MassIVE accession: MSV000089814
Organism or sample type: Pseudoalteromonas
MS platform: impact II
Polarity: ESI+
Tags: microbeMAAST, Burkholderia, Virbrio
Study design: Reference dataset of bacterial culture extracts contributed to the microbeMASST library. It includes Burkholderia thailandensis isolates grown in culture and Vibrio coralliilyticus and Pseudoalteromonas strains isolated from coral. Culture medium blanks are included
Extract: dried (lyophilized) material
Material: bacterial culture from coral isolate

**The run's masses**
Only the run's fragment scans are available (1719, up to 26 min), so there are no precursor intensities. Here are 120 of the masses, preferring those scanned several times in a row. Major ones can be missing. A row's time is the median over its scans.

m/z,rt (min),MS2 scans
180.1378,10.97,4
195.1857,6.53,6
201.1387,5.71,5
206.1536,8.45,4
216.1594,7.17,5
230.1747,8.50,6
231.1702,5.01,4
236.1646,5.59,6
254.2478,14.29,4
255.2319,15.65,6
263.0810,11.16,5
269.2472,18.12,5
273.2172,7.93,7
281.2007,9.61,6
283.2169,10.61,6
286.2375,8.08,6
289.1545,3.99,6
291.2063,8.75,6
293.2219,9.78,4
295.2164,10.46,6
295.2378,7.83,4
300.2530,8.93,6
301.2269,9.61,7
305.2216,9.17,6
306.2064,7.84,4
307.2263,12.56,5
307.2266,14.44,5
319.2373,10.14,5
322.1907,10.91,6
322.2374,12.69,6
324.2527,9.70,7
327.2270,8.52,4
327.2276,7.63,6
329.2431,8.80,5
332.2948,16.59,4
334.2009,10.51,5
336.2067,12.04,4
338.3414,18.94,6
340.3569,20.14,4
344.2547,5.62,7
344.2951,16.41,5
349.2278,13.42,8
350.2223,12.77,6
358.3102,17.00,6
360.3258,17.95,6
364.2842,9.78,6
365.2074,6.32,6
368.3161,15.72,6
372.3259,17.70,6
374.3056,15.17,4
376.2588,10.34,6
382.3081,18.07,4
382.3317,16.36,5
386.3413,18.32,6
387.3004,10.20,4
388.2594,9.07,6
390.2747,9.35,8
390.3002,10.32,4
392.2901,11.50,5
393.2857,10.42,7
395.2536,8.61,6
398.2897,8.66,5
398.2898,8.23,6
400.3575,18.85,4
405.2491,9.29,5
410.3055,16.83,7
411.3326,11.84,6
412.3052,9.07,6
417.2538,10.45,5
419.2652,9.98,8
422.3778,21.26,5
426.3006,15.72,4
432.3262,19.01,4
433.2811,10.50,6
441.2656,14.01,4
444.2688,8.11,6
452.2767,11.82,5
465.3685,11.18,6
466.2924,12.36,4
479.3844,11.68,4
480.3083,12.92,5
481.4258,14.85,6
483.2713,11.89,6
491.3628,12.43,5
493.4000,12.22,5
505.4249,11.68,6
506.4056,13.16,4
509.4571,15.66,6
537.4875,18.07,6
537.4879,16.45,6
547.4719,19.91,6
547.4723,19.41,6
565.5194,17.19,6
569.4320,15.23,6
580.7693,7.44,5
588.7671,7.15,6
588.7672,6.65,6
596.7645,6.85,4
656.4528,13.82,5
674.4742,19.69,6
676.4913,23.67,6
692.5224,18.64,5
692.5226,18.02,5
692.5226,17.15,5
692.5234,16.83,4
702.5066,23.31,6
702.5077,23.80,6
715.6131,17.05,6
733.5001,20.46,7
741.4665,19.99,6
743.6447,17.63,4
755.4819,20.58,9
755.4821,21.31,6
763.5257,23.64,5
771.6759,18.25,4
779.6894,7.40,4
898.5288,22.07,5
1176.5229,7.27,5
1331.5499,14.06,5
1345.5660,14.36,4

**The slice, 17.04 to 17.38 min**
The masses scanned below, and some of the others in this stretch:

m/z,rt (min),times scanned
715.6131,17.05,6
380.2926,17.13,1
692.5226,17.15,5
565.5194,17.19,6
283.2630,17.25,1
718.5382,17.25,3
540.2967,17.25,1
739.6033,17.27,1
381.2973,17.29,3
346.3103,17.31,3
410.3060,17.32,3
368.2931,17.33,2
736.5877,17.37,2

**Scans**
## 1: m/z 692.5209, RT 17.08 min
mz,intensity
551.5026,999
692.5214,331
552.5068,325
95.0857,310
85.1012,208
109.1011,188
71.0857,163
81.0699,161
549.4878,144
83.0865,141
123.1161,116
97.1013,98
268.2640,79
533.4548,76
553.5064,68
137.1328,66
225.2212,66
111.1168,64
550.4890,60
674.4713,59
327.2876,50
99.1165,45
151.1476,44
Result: PE 32:0, C37H74NO8P, [M+H]+; phosphatidylethanolamine by its class-specific fragments.
Peak assignments:
  692.5214 C37H75NO8P+ (precursor)
  551.5026 C35H67O4+
  549.4878 C35H65O4+
  533.4548 C34H61O4+
  327.2876 C20H39O3+
  268.2640 C17H34NO+
  225.2212 C15H29O+
  151.1476 C11H19+
  137.1328 C10H17+
  123.1161 C9H15+
  111.1168 C8H15+
  109.1011 C8H13+
  99.1165 C7H15+
  97.1013 C7H13+
  95.0857 C7H11+
  85.1012 C6H13+
  83.0865 C6H11+
  81.0699 C6H9+
  71.0857 C5H11+

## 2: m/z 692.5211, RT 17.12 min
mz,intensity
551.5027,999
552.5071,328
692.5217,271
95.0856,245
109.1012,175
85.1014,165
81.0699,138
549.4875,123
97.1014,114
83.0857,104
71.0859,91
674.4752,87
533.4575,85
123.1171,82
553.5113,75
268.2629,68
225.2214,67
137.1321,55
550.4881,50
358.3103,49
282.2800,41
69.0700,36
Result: PE 32:0, C37H74NO8P, [M+H]+; phosphatidylethanolamine by its class-specific fragments.
Peak assignments:
  692.5217 C37H75NO8P+ (precursor)
  551.5027 C35H67O4+
  549.4875 C35H65O4+
  533.4575 C34H61O4+
  358.3103 C24H40NO+
  282.2800 C18H36NO+
  268.2629 C17H34NO+
  225.2214 C15H29O+
  137.1321 C10H17+
  123.1171 C9H15+
  109.1012 C8H13+
  97.1014 C7H13+
  95.0856 C7H11+
  85.1014 C6H13+
  83.0857 C6H11+
  81.0699 C6H9+
  71.0859 C5H11+

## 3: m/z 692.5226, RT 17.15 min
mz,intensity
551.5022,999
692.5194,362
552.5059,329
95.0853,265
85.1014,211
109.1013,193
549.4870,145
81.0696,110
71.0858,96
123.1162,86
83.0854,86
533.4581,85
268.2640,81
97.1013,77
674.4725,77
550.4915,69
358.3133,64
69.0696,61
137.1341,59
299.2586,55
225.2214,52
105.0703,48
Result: Level 3: PE 32:0 | C37H74NO8P | [M+H]+.
Peak assignments:
  692.5194 C37H75NO8P+ (precursor)
  551.5022 C35H67O4+
  549.4870 C35H65O4+
  533.4581 C34H61O4+
  299.2586 C18H35O3+
  268.2640 C17H34NO+
  225.2214 C15H29O+
  123.1162 C9H15+
  109.1013 C8H13+
  105.0703 C8H9+
  97.1013 C7H13+
  95.0853 C7H11+
  85.1014 C6H13+
  83.0854 C6H11+
  81.0696 C6H9+
  71.0858 C5H11+
  69.0696 C5H9+

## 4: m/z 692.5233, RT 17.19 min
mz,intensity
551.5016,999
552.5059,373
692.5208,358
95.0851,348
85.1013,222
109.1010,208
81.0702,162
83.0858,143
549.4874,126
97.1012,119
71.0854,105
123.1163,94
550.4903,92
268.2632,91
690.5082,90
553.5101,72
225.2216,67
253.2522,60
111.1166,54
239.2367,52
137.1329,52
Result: Lipid: PE 32:0 (C37H74NO8P, [M+H]+).
Peak assignments:
  692.5208 C37H75NO8P+ (precursor)
  551.5016 C35H67O4+
  549.4874 C35H65O4+
  268.2632 C17H34NO+
  253.2522 C17H33O+
  239.2367 C16H31O+
  225.2216 C15H29O+
  137.1329 C10H17+
  123.1163 C9H15+
  111.1166 C8H15+
  109.1010 C8H13+
  97.1012 C7H13+
  95.0851 C7H11+
  85.1013 C6H13+
  83.0858 C6H11+
  81.0702 C6H9+
  71.0854 C5H11+

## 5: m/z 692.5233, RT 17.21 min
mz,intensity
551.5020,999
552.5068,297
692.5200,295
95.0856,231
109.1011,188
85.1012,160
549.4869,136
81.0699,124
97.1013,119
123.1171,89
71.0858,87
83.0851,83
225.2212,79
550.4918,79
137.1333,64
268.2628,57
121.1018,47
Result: phosphatidylethanolamine; PE 32:0; C37H74NO8P; [M+H]+.
Peak assignments:
  692.5200 C37H75NO8P+ (precursor)
  551.5020 C35H67O4+
  549.4869 C35H65O4+
  268.2628 C17H34NO+
  225.2212 C15H29O+
  137.1333 C10H17+
  123.1171 C9H15+
  121.1018 C9H13+
  109.1011 C8H13+
  97.1013 C7H13+
  95.0856 C7H11+
  85.1012 C6H13+
  83.0851 C6H11+
  81.0699 C6H9+
  71.0858 C5H11+

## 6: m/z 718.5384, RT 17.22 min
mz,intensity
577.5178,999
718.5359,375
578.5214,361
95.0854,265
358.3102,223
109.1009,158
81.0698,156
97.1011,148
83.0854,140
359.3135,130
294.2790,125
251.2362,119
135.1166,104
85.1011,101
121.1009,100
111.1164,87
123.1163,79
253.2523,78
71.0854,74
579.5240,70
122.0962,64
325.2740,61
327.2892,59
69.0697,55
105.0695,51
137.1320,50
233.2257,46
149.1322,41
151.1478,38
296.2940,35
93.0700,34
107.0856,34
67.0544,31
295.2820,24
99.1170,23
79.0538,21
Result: Fragments are those of a phosphatidylethanolamine. Mass fits PE 34:1, C39H76NO8P, as [M+H]+.
Peak assignments:
  718.5359 C39H77NO8P+ (precursor)
  577.5178 C37H69O4+
  359.3135 C21H43O4+
  358.3102 C24H40NO+
  327.2892 C20H39O3+
  325.2740 C20H37O3+
  294.2790 C19H36NO+
  253.2523 C17H33O+
  251.2362 C17H31O+
  233.2257 C17H29+
  149.1322 C11H17+
  137.1320 C10H17+
  135.1166 C10H15+
  123.1163 C9H15+
  122.0962 C8H12N+
  121.1009 C9H13+
  111.1164 C8H15+
  109.1009 C8H13+
  105.0695 C8H9+
  97.1011 C7H13+
  95.0854 C7H11+
  85.1011 C6H13+
  83.0854 C6H11+
  81.0698 C6H9+
  71.0854 C5H11+
  69.0697 C5H9+

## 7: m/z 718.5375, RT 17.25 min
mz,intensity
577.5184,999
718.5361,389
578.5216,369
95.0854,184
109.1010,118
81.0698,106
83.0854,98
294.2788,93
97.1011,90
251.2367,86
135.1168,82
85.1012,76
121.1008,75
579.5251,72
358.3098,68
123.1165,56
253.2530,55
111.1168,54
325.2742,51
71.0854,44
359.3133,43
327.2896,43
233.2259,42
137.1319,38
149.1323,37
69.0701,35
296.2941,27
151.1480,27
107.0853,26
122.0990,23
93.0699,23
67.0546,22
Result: Fragments are those of a phosphatidylethanolamine. Mass fits PE 34:1, C39H76NO8P, as [M+H]+.
Peak assignments:
  718.5361 C39H77NO8P+ (precursor)
  577.5184 C37H69O4+
  358.3098 C24H40NO+
  327.2896 C20H39O3+
  325.2742 C20H37O3+
  294.2788 C19H36NO+
  253.2530 C17H33O+
  251.2367 C17H31O+
  233.2259 C17H29+
  135.1168 C10H15+
  123.1165 C9H15+
  121.1008 C9H13+
  111.1168 C8H15+
  109.1010 C8H13+
  97.1011 C7H13+
  95.0854 C7H11+
  85.1012 C6H13+
  83.0854 C6H11+
  81.0698 C6H9+
  71.0854 C5H11+

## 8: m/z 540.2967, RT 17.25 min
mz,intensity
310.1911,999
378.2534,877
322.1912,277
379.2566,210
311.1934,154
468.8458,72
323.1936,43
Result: Candidate ion formulas, none certain: C31H42NO7+, score 0.30. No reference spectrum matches.

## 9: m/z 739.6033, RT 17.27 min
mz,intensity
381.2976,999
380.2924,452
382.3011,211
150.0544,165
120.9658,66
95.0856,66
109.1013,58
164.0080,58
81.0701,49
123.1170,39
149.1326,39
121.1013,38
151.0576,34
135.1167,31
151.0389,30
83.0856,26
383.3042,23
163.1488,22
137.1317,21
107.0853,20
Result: Fragments with one fitting formula: 109.1013 C8H13+, 95.0856 C7H11+. No formula scored well. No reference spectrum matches.

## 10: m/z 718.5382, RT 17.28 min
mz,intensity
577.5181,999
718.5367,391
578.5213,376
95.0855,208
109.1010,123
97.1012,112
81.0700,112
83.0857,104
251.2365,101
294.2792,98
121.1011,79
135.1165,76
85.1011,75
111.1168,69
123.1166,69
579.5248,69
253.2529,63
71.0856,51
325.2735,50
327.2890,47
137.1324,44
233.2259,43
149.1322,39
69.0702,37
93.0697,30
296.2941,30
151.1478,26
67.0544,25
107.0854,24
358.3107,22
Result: [M+H]+ of PE 34:1, C39H76NO8P (rule-based lipid annotation).
Peak assignments:
  718.5367 C39H77NO8P+ (precursor)
  577.5181 C37H69O4+
  327.2890 C20H39O3+
  325.2735 C20H37O3+
  294.2792 C19H36NO+
  253.2529 C17H33O+
  251.2365 C17H31O+
  233.2259 C17H29+
  137.1324 C10H17+
  135.1165 C10H15+
  123.1166 C9H15+
  121.1011 C9H13+
  111.1168 C8H15+
  109.1010 C8H13+
  97.1012 C7H13+
  95.0855 C7H11+
  85.1011 C6H13+
  83.0857 C6H11+
  81.0700 C6H9+
  71.0856 C5H11+

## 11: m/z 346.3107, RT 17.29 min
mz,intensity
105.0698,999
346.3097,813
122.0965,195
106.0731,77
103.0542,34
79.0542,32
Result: Likely formula C23H39NO ([M+H]+, ion C23H40NO+). Estimated probability 1.00. Class: Fatty Acyls.
Structure candidates for C23H39NO [M+H]+, most likely first:
  N-(2-phenylethyl)pentadecanamide, CCCCCCCCCCCCCCC(=O)NCCc1ccccc1: 5%
  other: 95%
Peak assignments:
  346.3097 C23H40NO+ (precursor)
  122.0965 C8H12N+
  105.0698 C8H9+

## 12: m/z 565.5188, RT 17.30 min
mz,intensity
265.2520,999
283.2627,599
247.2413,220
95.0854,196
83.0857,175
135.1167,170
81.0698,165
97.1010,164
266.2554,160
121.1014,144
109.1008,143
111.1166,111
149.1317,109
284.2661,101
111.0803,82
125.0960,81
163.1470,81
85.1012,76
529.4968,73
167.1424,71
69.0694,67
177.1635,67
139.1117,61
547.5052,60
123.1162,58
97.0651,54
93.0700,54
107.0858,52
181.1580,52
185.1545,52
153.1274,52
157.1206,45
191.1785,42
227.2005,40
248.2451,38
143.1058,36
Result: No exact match. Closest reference: DG 36:2 ([M+H]+ 621.5453), shifted by -56.0262 (-C3H4O). That gives C36H68O4 ([M+H]+). The scaffold is a hypothesis.
Peak assignments:
  529.4968 C36H65O2+
  283.2627 C18H35O2+
  265.2520 C18H33O+
  247.2413 C18H31+
  191.1785 C14H23+
  181.1580 C12H21O+
  177.1635 C13H21+
  167.1424 C11H19O+
  153.1274 C10H17O+
  149.1317 C11H17+
  139.1117 C9H15O+
  135.1167 C10H15+
  125.0960 C8H13O+
  123.1162 C9H15+
  121.1014 C9H13+
  111.1166 C8H15+
  109.1008 C8H13+
  97.1010 C7H13+
  95.0854 C7H11+
  85.1012 C6H13+
  83.0857 C6H11+
  81.0698 C6H9+
  69.0694 C5H9+

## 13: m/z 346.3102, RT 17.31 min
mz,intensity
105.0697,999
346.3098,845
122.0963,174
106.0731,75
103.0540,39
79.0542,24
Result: Likely formula C23H39NO ([M+H]+, ion C23H40NO+). Estimated probability 1.00.
Structure candidates for C23H39NO [M+H]+, most likely first:
  N-(2-phenylethyl)pentadecanamide, CCCCCCCCCCCCCCC(=O)NCCc1ccccc1: 5%
  other: 95%
Peak assignments:
  346.3098 C23H40NO+ (precursor)
  122.0963 C8H12N+
  105.0697 C8H9+

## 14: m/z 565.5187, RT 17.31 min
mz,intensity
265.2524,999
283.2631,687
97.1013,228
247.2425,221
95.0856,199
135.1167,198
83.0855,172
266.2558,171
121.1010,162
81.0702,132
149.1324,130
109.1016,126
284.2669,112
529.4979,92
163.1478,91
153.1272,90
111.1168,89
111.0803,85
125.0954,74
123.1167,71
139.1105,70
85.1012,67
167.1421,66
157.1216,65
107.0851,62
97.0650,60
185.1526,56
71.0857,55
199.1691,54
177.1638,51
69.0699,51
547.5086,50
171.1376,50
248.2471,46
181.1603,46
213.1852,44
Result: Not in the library, but it fragments like DG 36:2 offset by -56.0262 = -C3H4O. Likely C36H68O4, observed as [M+H]+. The scaffold is a hypothesis.
Peak assignments:
  547.5086 C36H67O3+
  529.4979 C36H65O2+
  283.2631 C18H35O2+
  265.2524 C18H33O+
  247.2425 C18H31+
  213.1852 C13H25O2+
  199.1691 C12H23O2+
  177.1638 C13H21+
  171.1376 C10H19O2+
  167.1421 C11H19O+
  163.1478 C12H19+
  157.1216 C9H17O2+
  153.1272 C10H17O+
  149.1324 C11H17+
  135.1167 C10H15+
  125.0954 C8H13O+
  123.1167 C9H15+
  121.1010 C9H13+
  111.1168 C8H15+
  109.1016 C8H13+
  97.1013 C7H13+
  95.0856 C7H11+
  85.1012 C6H13+
  83.0855 C6H11+
  81.0702 C6H9+
  71.0857 C5H11+
  69.0699 C5H9+

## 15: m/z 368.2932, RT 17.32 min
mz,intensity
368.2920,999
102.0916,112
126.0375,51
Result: Elutes with scan 11, and together they fit one molecule, C23H39NO, as [M+H]+ there and [M+Na]+ here. So this ion is probably C23H39NNaO+.
Peak assignments:
  368.2920 C23H39NNaO+ (precursor)
  102.0916 C5H12NO+

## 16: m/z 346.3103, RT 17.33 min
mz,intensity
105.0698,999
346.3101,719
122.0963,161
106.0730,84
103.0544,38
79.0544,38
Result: Likely formula C23H39NO ([M+H]+, ion C23H40NO+). Estimated probability 1.00. Class: Fatty Acyls.
Structure candidates for C23H39NO [M+H]+, most likely first:
  N-(2-phenylethyl)pentadecanamide, CCCCCCCCCCCCCCC(=O)NCCc1ccccc1: 5%
  other: 95%
Peak assignments:
  346.3101 C23H40NO+ (precursor)
  122.0963 C8H12N+
  105.0698 C8H9+

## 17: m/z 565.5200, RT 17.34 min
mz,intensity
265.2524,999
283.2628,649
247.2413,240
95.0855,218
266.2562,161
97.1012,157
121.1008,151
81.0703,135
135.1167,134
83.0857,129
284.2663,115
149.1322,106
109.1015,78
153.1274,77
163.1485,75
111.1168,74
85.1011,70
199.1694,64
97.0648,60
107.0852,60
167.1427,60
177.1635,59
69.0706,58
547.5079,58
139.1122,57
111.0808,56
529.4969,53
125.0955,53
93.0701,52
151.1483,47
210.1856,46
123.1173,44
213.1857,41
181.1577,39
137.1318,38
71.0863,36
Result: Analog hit: DG 36:2 | [M+H]+ | delta -56.0262 | -C3H4O. Formula C36H68O4, [M+H]+. The scaffold is a hypothesis.
Peak assignments:
  547.5079 C36H67O3+
  529.4969 C36H65O2+
  283.2628 C18H35O2+
  265.2524 C18H33O+
  247.2413 C18H31+
  213.1857 C13H25O2+
  199.1694 C12H23O2+
  181.1577 C12H21O+
  177.1635 C13H21+
  167.1427 C11H19O+
  163.1485 C12H19+
  153.1274 C10H17O+
  151.1483 C11H19+
  149.1322 C11H17+
  139.1122 C9H15O+
  137.1318 C10H17+
  135.1167 C10H15+
  125.0955 C8H13O+
  123.1173 C9H15+
  121.1008 C9H13+
  111.1168 C8H15+
  109.1015 C8H13+
  97.1012 C7H13+
  95.0855 C7H11+
  85.1011 C6H13+
  83.0857 C6H11+
  81.0703 C6H9+
  71.0863 C5H11+
  69.0706 C5H9+

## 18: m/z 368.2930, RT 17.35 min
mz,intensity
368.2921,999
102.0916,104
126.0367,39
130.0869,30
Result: Comes out with scan 11, and the two masses fit one molecule, C23H39NO, as [M+H]+ there and [M+Na]+ here. That would make the ion C23H39NNaO+.
Peak assignments:
  368.2921 C23H39NNaO+ (precursor)
  102.0916 C5H12NO+

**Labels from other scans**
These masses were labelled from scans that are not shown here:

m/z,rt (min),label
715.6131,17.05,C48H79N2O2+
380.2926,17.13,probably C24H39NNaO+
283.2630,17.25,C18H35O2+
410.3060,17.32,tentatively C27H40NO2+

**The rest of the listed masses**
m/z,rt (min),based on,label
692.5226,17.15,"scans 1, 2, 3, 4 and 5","PE 32:0, C37H74NO8P [M+H]+"
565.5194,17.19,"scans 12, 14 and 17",probably C36H68O4 [M+H]+
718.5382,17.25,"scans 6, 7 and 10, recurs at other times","PE 34:1, C39H76NO8P [M+H]+ (perhaps background, or a peak's tail)"
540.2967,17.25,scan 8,unknown
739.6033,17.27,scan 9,unknown
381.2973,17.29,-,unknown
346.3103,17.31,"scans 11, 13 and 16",probably C23H39NO [M+H]+
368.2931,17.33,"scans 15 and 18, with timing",probably [M+Na]+ of the molecule that gives 346.3103 (C23H39NO)
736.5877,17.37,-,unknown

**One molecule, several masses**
- At 17.31 min, 2 masses probably come from one molecule, C23H39NO: 346.3103 [M+H]+ and 368.2931 [M+Na]+.